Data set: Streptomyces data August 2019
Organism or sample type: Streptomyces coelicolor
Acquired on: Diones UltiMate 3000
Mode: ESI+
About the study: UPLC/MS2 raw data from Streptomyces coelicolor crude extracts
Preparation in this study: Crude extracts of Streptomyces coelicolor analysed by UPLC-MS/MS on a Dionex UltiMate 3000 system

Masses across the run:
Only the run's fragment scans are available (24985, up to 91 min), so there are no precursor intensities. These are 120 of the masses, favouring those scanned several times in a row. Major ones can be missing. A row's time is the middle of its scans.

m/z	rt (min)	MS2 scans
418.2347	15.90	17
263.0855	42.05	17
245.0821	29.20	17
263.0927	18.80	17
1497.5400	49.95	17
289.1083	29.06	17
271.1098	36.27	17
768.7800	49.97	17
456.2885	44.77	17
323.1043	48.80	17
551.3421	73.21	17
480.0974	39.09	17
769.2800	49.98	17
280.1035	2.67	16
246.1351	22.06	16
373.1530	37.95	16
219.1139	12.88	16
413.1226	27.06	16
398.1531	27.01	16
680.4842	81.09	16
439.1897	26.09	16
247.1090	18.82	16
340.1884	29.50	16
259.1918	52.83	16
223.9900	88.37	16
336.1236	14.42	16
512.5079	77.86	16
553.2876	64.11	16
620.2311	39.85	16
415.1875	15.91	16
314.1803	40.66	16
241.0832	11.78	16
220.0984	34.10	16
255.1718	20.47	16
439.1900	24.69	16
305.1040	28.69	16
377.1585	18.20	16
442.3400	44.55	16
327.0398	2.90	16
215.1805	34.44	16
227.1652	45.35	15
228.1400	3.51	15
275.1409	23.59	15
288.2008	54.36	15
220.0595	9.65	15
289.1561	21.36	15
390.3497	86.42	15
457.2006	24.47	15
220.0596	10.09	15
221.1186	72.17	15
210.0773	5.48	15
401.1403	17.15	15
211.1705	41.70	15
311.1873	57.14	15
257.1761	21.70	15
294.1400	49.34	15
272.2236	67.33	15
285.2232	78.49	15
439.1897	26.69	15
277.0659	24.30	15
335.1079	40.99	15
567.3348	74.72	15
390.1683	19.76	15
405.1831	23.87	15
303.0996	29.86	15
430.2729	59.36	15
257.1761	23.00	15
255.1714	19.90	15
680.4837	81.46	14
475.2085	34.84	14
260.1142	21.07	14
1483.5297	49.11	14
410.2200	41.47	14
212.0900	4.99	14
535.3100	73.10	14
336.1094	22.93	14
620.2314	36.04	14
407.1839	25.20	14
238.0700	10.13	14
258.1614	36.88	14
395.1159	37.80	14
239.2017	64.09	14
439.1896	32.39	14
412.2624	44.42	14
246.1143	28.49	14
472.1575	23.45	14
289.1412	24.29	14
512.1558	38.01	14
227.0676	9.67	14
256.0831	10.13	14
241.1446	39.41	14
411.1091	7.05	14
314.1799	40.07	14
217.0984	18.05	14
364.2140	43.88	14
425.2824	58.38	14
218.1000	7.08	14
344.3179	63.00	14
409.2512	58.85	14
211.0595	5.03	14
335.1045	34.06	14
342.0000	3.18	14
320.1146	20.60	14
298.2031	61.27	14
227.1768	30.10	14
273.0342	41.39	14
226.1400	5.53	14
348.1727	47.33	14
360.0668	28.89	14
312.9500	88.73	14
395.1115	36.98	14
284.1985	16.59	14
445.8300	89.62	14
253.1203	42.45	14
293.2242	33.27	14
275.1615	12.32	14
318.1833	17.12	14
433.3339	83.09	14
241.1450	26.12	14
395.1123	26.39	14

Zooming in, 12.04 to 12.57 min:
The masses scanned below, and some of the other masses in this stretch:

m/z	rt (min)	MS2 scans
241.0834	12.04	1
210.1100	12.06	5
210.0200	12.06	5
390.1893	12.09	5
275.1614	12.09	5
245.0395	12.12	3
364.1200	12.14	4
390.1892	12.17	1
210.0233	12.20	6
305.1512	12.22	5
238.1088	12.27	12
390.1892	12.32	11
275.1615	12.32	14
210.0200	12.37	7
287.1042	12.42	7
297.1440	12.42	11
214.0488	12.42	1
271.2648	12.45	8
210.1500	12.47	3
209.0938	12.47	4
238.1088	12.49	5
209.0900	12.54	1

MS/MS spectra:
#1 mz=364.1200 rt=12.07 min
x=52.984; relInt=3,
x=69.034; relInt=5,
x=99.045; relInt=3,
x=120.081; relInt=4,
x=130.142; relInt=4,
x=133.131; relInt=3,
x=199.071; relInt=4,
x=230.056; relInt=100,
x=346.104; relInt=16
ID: Formula candidates: C13H22N3O7S+ 0.08.

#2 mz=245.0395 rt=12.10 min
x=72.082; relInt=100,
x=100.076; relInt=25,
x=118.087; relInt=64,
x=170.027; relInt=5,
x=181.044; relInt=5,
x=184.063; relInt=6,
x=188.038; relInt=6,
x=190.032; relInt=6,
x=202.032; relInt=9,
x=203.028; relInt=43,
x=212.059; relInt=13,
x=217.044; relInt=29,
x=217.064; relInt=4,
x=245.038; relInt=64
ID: Neutral losses: CO to 217.044, C2H2O to 203.028.

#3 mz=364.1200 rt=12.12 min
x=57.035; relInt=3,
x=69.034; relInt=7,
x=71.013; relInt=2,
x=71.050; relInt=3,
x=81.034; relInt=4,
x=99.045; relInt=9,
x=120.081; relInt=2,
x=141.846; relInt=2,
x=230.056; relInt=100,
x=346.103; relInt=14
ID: Small ions: 99.045 C5H7O2+, 69.034 C4H5O+. Formula candidates: C13H22N3O7S+ 0.11.

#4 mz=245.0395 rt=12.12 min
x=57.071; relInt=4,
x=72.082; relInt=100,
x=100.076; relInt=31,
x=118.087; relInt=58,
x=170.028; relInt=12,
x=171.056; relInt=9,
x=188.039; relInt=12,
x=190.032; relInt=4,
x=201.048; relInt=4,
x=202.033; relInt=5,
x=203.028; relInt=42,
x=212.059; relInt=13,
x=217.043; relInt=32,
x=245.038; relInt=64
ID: Neutral losses: CO to 217.043, C2H2O to 203.028.

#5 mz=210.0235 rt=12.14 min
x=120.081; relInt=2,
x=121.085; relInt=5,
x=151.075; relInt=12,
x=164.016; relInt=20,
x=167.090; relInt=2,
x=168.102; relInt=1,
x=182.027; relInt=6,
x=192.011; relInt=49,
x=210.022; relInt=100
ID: Tentative composition C9H8NO3S+. (p = 0.72).
Assigned peaks: 210.022: C9H8NO3S+ precursor; 192.011: C9H6NO2S+ (H2O lost); 182.027: C8H8NO2S+ (CO lost); 164.016: C8H6NOS+ (CH2O2 lost)

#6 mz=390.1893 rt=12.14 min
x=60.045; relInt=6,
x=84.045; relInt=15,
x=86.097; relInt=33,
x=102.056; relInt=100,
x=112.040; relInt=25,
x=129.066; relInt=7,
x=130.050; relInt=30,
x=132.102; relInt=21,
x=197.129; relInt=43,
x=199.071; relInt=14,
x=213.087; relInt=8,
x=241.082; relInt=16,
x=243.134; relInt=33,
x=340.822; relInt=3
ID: C16H28N3O8+; most likely C16H27N3O8 as [M+H]+. No structure assigned. (p = 0.99).
Assigned peaks: 243.134: C11H19N2O4+; 241.082: C10H13N2O5+; 213.087: C9H13N2O4+; 199.071: C8H11N2O4+; 197.129: C10H17N2O2+; 132.102: C6H14NO2+; 130.050: C5H8NO3+; 129.066: C5H9N2O2+; 112.040: C5H6NO2+; 102.056: C4H8NO2+; 86.097: C5H12N+; 84.045: C4H6NO+; 60.045: C2H6NO+

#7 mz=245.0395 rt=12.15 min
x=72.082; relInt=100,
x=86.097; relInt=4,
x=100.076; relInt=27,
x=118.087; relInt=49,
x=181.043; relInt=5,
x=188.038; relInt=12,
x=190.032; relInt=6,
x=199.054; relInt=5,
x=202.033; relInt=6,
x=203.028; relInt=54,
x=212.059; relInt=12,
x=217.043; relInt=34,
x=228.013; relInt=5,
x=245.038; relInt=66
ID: Neutral losses: CO to 217.043, C2H2O to 203.028.

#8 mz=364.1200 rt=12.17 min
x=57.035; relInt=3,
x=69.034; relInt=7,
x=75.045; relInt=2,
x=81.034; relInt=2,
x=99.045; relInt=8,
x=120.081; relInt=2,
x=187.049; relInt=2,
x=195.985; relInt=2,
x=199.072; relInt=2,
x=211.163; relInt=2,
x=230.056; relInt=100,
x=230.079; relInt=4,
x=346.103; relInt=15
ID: Small ions: 99.045 C5H7O2+, 69.034 C4H5O+. Formula candidates: C13H22N3O7S+ 0.09.

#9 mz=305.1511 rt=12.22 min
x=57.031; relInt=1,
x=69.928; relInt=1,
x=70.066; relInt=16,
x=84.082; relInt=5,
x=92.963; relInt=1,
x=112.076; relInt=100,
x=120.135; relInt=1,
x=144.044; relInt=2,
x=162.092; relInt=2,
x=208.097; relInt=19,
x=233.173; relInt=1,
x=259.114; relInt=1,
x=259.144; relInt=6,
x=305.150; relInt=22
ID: Best formula C16H20N2O4 as [M+H]+; not identified further.
Assigned peaks: 305.150: C16H21N2O4+ precursor; 259.144: C15H19N2O2+ (CH2O2 lost); 208.097: C11H14NO3+ (C5H7NO lost); 112.076: C6H10NO+; 84.082: C5H10N+; 70.066: C4H8N+

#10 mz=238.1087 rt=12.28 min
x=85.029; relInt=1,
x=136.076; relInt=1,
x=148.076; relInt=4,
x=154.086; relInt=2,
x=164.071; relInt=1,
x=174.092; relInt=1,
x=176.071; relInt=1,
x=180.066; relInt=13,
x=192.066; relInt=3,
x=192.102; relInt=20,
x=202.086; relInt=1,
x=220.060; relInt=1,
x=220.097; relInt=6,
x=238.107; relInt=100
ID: The ion is C12H16NO4+. (p = 1.00).
Assigned peaks: 238.107: C12H16NO4+ precursor; 220.097: C12H14NO3+ (H2O lost); 192.102: C11H14NO2+ (CH2O2 lost); 192.066: C10H10NO3+ (C2H6O lost); 180.066: C9H10NO3+ (C3H6O lost); 176.071: C10H10NO2+ (C2H6O2 lost); 174.092: C11H12NO+ (CH2O2 + H2O lost); 164.071: C9H10NO2+ (C3H6O2 lost); 154.086: C8H12NO2+ (C4H4O2 lost); 148.076: C9H10NO+ (C3H6O3 lost); 136.076: C8H10NO+

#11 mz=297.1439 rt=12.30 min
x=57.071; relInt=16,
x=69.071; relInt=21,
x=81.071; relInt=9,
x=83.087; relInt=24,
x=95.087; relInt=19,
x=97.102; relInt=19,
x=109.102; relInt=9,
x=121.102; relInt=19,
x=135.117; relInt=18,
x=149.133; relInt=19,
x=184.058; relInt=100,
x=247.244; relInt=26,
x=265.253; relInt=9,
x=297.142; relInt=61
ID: C12H22N2NaO5+; most likely C12H22N2O5 as [M+Na]+. No structure assigned. (p = 0.86). Class: Carboxylic acids and derivatives.
Assigned peaks: 297.142: C12H22N2NaO5+ precursor; 184.058: C6H11NNaO4+; 149.133: C11H17+; 135.117: C10H15+; 121.102: C9H13+; 109.102: C8H13+; 97.102: C7H13+; 95.087: C7H11+; 83.087: C6H11+; 81.071: C6H9+; 69.071: C5H9+; 57.071: C4H9+

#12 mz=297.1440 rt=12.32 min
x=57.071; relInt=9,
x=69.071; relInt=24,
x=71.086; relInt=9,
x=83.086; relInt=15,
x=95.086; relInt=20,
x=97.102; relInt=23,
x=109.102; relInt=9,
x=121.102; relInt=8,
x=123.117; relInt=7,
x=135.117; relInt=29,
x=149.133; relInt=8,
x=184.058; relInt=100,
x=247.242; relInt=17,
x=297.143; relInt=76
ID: C12H22N2NaO5+; most likely C12H22N2O5 as [M+Na]+. No structure assigned. (p = 0.86). Class: Carboxylic acids and derivatives.
Assigned peaks: 297.143: C12H22N2NaO5+ precursor; 184.058: C6H11NNaO4+; 149.133: C11H17+; 135.117: C10H15+; 123.117: C9H15+; 121.102: C9H13+; 109.102: C8H13+; 97.102: C7H13+; 95.086: C7H11+; 83.086: C6H11+; 71.086: C5H11+; 69.071: C5H9+; 57.071: C4H9+

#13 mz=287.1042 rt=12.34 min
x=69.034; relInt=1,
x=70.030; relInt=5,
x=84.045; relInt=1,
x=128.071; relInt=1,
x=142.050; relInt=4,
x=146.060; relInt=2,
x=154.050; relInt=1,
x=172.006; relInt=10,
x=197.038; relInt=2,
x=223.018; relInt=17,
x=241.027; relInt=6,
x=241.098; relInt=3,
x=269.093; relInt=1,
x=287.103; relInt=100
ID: Tentative composition C15H15N2O4+. Possibly formed in the source.

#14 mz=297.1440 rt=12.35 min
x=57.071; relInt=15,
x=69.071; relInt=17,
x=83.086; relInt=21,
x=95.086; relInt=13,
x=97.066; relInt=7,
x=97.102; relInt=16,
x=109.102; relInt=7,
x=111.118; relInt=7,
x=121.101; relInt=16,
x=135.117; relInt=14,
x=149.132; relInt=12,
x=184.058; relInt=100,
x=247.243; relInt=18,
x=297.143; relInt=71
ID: C12H22N2NaO5+; most likely C12H22N2O5 as [M+Na]+. No structure assigned. (p = 0.87). Class: Carboxylic acids and derivatives.
Assigned peaks: 297.143: C12H22N2NaO5+ precursor; 184.058: C6H11NNaO4+; 149.132: C11H17+; 135.117: C10H15+; 121.101: C9H13+; 111.118: C8H15+; 109.102: C8H13+; 97.102: C7H13+; 97.066: C6H9O+; 95.086: C7H11+; 83.086: C6H11+; 69.071: C5H9+; 57.071: C4H9+

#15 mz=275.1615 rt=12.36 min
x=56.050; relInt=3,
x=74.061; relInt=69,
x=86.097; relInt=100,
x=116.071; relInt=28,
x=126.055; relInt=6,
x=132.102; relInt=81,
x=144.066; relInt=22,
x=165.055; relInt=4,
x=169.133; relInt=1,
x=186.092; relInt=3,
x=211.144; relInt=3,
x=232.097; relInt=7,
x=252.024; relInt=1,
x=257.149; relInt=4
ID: C12H23N2O5+; most likely C12H22N2O5 as [M+H]+. No structure assigned. (p = 1.00). Class: Carboxylic acids and derivatives.
Assigned peaks: 165.055: C9H9O3+; 144.066: C6H10NO3+; 132.102: C6H14NO2+; 126.055: C6H8NO2+; 116.071: C5H10NO2+; 86.097: C5H12N+; 74.061: C3H8NO+

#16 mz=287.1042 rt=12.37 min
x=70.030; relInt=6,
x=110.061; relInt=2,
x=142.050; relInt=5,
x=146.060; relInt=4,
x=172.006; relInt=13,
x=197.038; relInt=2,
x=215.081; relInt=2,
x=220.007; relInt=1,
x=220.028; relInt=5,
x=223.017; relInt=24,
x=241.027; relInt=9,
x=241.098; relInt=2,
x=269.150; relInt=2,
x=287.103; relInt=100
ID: Small ions: 142.050 C6H8NO3+, 110.061 C6H8NO+, 70.030 C3H4NO+.

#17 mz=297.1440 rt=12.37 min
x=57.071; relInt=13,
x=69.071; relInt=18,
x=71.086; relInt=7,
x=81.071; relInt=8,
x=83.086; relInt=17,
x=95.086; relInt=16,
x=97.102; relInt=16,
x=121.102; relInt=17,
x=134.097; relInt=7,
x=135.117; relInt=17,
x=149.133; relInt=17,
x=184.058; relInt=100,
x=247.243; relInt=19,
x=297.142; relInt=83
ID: C12H22N2NaO5+; most likely C12H22N2O5 as [M+Na]+. No structure assigned. (p = 0.86). Class: Carboxylic acids and derivatives.
Assigned peaks: 297.142: C12H22N2NaO5+ precursor; 184.058: C6H11NNaO4+; 149.133: C11H17+; 135.117: C10H15+; 134.097: C9H12N+; 121.102: C9H13+; 97.102: C7H13+; 95.086: C7H11+; 83.086: C6H11+; 81.071: C6H9+; 71.086: C5H11+; 69.071: C5H9+; 57.071: C4H9+

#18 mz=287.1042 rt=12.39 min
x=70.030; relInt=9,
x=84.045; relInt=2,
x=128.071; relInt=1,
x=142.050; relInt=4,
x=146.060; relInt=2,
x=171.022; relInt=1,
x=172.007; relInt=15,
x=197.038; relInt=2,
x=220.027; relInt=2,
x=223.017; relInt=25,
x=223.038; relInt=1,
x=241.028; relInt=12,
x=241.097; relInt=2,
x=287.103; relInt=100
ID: Small ions: 142.050 C6H8NO3+, 84.045 C4H6NO+, 70.030 C3H4NO+.

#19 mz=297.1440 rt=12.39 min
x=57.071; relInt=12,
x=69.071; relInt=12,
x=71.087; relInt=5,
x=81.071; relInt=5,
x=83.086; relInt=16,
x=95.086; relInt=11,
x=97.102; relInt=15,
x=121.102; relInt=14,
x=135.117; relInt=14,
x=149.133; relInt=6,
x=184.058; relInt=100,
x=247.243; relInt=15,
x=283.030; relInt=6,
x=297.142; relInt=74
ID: C12H22N2NaO5+; most likely C12H22N2O5 as [M+Na]+. No structure assigned. (p = 0.87). Class: Carboxylic acids and derivatives.
Assigned peaks: 297.142: C12H22N2NaO5+ precursor; 184.058: C6H11NNaO4+; 149.133: C11H17+; 135.117: C10H15+; 121.102: C9H13+; 97.102: C7H13+; 95.086: C7H11+; 83.086: C6H11+; 81.071: C6H9+; 71.087: C5H11+; 69.071: C5H9+; 57.071: C4H9+

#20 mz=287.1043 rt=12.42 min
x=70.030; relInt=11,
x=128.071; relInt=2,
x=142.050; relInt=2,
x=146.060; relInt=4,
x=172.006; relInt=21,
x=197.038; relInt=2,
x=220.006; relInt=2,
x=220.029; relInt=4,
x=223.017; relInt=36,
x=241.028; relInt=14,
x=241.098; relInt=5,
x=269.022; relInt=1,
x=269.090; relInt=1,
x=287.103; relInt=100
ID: Neutral losses: CH2O2 to 241.098. Small ions: 142.050 C6H8NO3+, 128.071 C6H10NO2+, 70.030 C3H4NO+.

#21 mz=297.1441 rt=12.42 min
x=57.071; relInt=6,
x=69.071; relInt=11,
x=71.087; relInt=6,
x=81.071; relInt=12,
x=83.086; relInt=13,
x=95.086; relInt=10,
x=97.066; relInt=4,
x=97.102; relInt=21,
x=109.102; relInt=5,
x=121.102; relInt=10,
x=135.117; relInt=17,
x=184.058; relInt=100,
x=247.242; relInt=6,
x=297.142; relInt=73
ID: C12H22N2NaO5+; most likely C12H22N2O5 as [M+Na]+. No structure assigned. (p = 0.86). Class: Carboxylic acids and derivatives.
Assigned peaks: 297.142: C12H22N2NaO5+ precursor; 184.058: C6H11NNaO4+; 135.117: C10H15+; 121.102: C9H13+; 109.102: C8H13+; 97.102: C7H13+; 97.066: C6H9O+; 95.086: C7H11+; 83.086: C6H11+; 81.071: C6H9+; 71.087: C5H11+; 69.071: C5H9+; 57.071: C4H9+

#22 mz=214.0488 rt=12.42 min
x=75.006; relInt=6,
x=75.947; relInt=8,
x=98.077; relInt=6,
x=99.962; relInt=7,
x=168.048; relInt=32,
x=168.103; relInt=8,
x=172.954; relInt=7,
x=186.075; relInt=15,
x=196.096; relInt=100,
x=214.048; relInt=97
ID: The ion is C10H9NNaO3+. Another ion of the same compound would help confirm this.

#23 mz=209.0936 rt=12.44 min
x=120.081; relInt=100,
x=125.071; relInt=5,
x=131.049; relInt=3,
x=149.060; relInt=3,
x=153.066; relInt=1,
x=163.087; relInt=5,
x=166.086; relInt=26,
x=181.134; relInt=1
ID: [M+H]+ of C10H12N2O3; a weak lead is N-carbamoylphenylalanine, NC(=O)NC(Cc1ccccc1)C(=O)O or something close to it. (p = 0.51). Class: Carboxylic acids and derivatives.
Assigned peaks: 166.086: C9H12NO2+ (HNCO lost); 163.087: C9H11N2O+ (CH2O2 lost); 125.071: C6H9N2O+ (C4H4O2 lost); 120.081: C8H10N+ (C2H3NO3 lost)
Structure candidates for C10H12N2O3 [M+H]+, most likely first: N-carbamoylphenylalanine, NC(=O)NC(Cc1ccccc1)C(=O)O (0.44); none of these (0.56)

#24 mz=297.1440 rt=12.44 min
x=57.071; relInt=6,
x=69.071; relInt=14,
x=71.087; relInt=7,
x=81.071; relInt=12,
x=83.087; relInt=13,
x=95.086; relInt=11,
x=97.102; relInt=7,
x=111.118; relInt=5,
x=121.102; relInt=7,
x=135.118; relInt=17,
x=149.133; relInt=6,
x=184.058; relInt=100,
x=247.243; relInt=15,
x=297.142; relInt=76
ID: C12H22N2NaO5+; most likely C12H22N2O5 as [M+Na]+. No structure assigned. (p = 0.86). Class: Carboxylic acids and derivatives.
Assigned peaks: 297.142: C12H22N2NaO5+ precursor; 184.058: C6H11NNaO4+; 149.133: C11H17+; 135.118: C10H15+; 121.102: C9H13+; 111.118: C8H15+; 97.102: C7H13+; 95.086: C7H11+; 83.087: C6H11+; 81.071: C6H9+; 71.087: C5H11+; 69.071: C5H9+; 57.071: C4H9+

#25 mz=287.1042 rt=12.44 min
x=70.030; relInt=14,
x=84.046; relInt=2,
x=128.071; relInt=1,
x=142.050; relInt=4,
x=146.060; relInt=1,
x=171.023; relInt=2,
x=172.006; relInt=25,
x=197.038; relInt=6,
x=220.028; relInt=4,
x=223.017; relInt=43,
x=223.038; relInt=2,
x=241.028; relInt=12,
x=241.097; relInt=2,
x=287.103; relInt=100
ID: Small ions: 142.050 C6H8NO3+, 70.030 C3H4NO+.

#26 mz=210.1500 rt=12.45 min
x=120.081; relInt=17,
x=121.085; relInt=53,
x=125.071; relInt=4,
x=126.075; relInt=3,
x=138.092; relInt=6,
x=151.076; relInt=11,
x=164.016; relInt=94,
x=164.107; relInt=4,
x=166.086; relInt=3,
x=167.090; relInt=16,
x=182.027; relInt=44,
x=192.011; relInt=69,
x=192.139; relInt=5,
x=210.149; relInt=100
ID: Tentative composition C12H20NO2+. The call may need more than this one scan. Some main peaks are unassigned, so the spectrum may be mixed.

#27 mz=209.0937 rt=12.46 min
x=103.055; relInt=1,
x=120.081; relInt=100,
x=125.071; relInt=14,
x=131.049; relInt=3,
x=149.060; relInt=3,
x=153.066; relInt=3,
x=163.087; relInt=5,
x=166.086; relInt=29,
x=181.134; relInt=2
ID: Tentatively N-carbamoylphenylalanine, NC(=O)NC(Cc1ccccc1)C(=O)O (C10H12N2O3, [M+H]+). (p = 0.69). Class: Carboxylic acids and derivatives.
Assigned peaks: 166.086: C9H12NO2+ (HNCO lost); 163.087: C9H11N2O+ (CH2O2 lost); 125.071: C6H9N2O+ (C4H4O2 lost); 120.081: C8H10N+ (C2H3NO3 lost)
Structure candidates for C10H12N2O3 [M+H]+, most likely first: N-carbamoylphenylalanine, NC(=O)NC(Cc1ccccc1)C(=O)O (0.69); none of these (0.31)

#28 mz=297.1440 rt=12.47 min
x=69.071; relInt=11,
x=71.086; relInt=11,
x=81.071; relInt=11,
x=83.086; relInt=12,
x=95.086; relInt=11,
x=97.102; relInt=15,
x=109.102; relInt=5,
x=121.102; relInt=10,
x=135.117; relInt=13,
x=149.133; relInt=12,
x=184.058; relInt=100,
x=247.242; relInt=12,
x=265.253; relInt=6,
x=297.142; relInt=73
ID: C12H22N2NaO5+; most likely C12H22N2O5 as [M+Na]+. No structure assigned. (p = 0.86). Class: Carboxylic acids and derivatives.
Assigned peaks: 297.142: C12H22N2NaO5+ precursor; 184.058: C6H11NNaO4+; 149.133: C11H17+; 135.117: C10H15+; 121.102: C9H13+; 109.102: C8H13+; 97.102: C7H13+; 95.086: C7H11+; 83.086: C6H11+; 81.071: C6H9+; 71.086: C5H11+; 69.071: C5H9+

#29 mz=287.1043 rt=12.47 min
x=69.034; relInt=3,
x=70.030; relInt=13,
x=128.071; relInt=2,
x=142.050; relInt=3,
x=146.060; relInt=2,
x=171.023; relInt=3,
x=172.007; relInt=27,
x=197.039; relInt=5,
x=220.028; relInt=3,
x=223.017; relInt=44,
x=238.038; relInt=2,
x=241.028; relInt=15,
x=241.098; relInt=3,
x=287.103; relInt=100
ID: Small ions: 142.050 C6H8NO3+, 70.030 C3H4NO+, 69.034 C4H5O+.

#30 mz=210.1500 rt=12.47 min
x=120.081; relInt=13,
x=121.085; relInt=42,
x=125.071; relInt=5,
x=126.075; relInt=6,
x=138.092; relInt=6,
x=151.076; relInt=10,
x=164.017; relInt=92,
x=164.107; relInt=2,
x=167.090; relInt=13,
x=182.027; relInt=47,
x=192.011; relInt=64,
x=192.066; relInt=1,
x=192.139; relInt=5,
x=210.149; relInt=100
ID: Tentative composition C12H20NO2+. The call may need more than this one scan. Some main peaks are unassigned, so the spectrum may be mixed.

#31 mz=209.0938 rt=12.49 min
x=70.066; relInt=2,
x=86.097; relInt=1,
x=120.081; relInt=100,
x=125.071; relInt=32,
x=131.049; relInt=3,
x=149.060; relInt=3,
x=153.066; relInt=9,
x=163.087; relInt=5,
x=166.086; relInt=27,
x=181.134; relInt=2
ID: Tentatively N-carbamoylphenylalanine, NC(=O)NC(Cc1ccccc1)C(=O)O (C10H12N2O3, [M+H]+). (p = 0.69). Class: Carboxylic acids and derivatives.
Assigned peaks: 166.086: C9H12NO2+ (HNCO lost); 163.087: C9H11N2O+ (CH2O2 lost); 153.066: C7H9N2O2+ (C3H4O lost); 125.071: C6H9N2O+ (C4H4O2 lost); 120.081: C8H10N+ (C2H3NO3 lost)
Structure candidates for C10H12N2O3 [M+H]+, most likely first: N-carbamoylphenylalanine, NC(=O)NC(Cc1ccccc1)C(=O)O (0.69); none of these (0.31)

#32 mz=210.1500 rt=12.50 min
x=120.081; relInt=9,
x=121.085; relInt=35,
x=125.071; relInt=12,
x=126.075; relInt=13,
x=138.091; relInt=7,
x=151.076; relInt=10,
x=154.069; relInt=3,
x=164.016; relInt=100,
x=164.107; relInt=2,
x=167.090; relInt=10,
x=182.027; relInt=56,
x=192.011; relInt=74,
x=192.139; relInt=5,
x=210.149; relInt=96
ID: Tentative composition C12H20NO2+. The call may need more than this one scan. Some main peaks are unassigned, so the spectrum may be mixed.

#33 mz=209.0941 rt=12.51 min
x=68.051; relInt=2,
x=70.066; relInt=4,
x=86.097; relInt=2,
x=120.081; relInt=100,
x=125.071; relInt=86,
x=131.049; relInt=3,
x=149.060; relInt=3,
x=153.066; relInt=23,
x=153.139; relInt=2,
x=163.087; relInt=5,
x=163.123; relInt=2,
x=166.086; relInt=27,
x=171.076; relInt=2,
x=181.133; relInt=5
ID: Tentatively N-carbamoylphenylalanine, NC(=O)NC(Cc1ccccc1)C(=O)O (C10H12N2O3, [M+H]+). (p = 0.69). Class: Carboxylic acids and derivatives.
Assigned peaks: 166.086: C9H12NO2+ (HNCO lost); 163.087: C9H11N2O+ (CH2O2 lost); 153.066: C7H9N2O2+ (C3H4O lost); 125.071: C6H9N2O+ (C4H4O2 lost); 120.081: C8H10N+ (C2H3NO3 lost)
Structure candidates for C10H12N2O3 [M+H]+, most likely first: N-carbamoylphenylalanine, NC(=O)NC(Cc1ccccc1)C(=O)O (0.69); none of these (0.31)

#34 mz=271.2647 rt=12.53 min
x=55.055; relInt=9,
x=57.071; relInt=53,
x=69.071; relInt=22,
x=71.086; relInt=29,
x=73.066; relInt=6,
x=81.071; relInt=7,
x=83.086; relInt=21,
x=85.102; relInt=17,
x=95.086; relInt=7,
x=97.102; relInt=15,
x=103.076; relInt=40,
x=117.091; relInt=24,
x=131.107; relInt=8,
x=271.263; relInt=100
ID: C17H35O2+; most likely C17H34O2 as [M+H]+. No structure assigned. (p = 0.99). Class: Fatty Acyls.
Assigned peaks: 271.263: C17H35O2+ precursor; 131.107: C7H15O2+; 117.091: C6H13O2+; 103.076: C5H11O2+; 97.102: C7H13+; 95.086: C7H11+; 85.102: C6H13+; 83.086: C6H11+; 81.071: C6H9+; 73.066: C4H9O+; 71.086: C5H11+; 69.071: C5H9+; 57.071: C4H9+; 55.055: C4H7+
Structure candidates for C17H34O2 [M+H]+, most likely first: Methyl hexadecanoate, CCCCCCCCCCCCCCCC(=O)OC (0.38); none of these (0.62)

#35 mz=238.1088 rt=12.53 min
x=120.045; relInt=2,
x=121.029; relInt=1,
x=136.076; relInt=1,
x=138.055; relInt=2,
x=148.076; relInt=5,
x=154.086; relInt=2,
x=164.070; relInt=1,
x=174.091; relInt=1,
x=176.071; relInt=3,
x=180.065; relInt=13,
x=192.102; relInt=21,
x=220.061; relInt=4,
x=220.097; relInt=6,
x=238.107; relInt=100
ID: The ion is C12H16NO4+. (p = 1.00).
Assigned peaks: 238.107: C12H16NO4+ precursor; 220.097: C12H14NO3+ (H2O lost); 192.102: C11H14NO2+ (CH2O2 lost); 180.065: C9H10NO3+ (C3H6O lost); 176.071: C10H10NO2+ (C2H6O2 lost); 174.091: C11H12NO+ (CH2O2 + H2O lost); 164.070: C9H10NO2+ (C3H6O2 lost); 154.086: C8H12NO2+ (C4H4O2 lost); 148.076: C9H10NO+ (C3H6O3 lost); 138.055: C7H8NO2+; 136.076: C8H10NO+; 121.029: C7H5O2+; 120.045: C7H6NO+

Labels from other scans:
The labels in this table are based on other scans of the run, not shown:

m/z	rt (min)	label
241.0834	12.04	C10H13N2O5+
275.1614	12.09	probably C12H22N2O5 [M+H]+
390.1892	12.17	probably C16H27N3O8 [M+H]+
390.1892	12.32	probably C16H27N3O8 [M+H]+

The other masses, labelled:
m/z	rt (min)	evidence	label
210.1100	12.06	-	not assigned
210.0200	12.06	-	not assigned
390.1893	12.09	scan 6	probably C16H27N3O8 [M+H]+
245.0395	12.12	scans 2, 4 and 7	not assigned
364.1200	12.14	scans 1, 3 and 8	not assigned
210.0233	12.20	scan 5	tentatively C9H8NO3S+
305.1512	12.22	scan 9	probably C16H20N2O4 [M+H]+
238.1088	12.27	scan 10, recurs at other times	C12H16NO4+ (perhaps background, or a peak's tail)
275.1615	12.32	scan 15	probably C12H22N2O5 [M+H]+
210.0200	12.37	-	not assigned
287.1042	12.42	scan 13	tentatively C15H15N2O4+
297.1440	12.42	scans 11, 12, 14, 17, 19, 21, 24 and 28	probably C12H22N2O5 [M+Na]+
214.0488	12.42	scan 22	probably C10H9NNaO3+
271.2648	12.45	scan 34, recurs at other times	probably C17H34O2 [M+H]+ (perhaps background, or a peak's tail)
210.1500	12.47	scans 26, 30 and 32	tentatively C12H20NO2+ (the spectrum may be mixed)
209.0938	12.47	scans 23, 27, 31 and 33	tentatively N-carbamoylphenylalanine or an isomer, C10H12N2O3 [M+H]+
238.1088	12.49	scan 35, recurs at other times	C12H16NO4+ (perhaps background, or a peak's tail)
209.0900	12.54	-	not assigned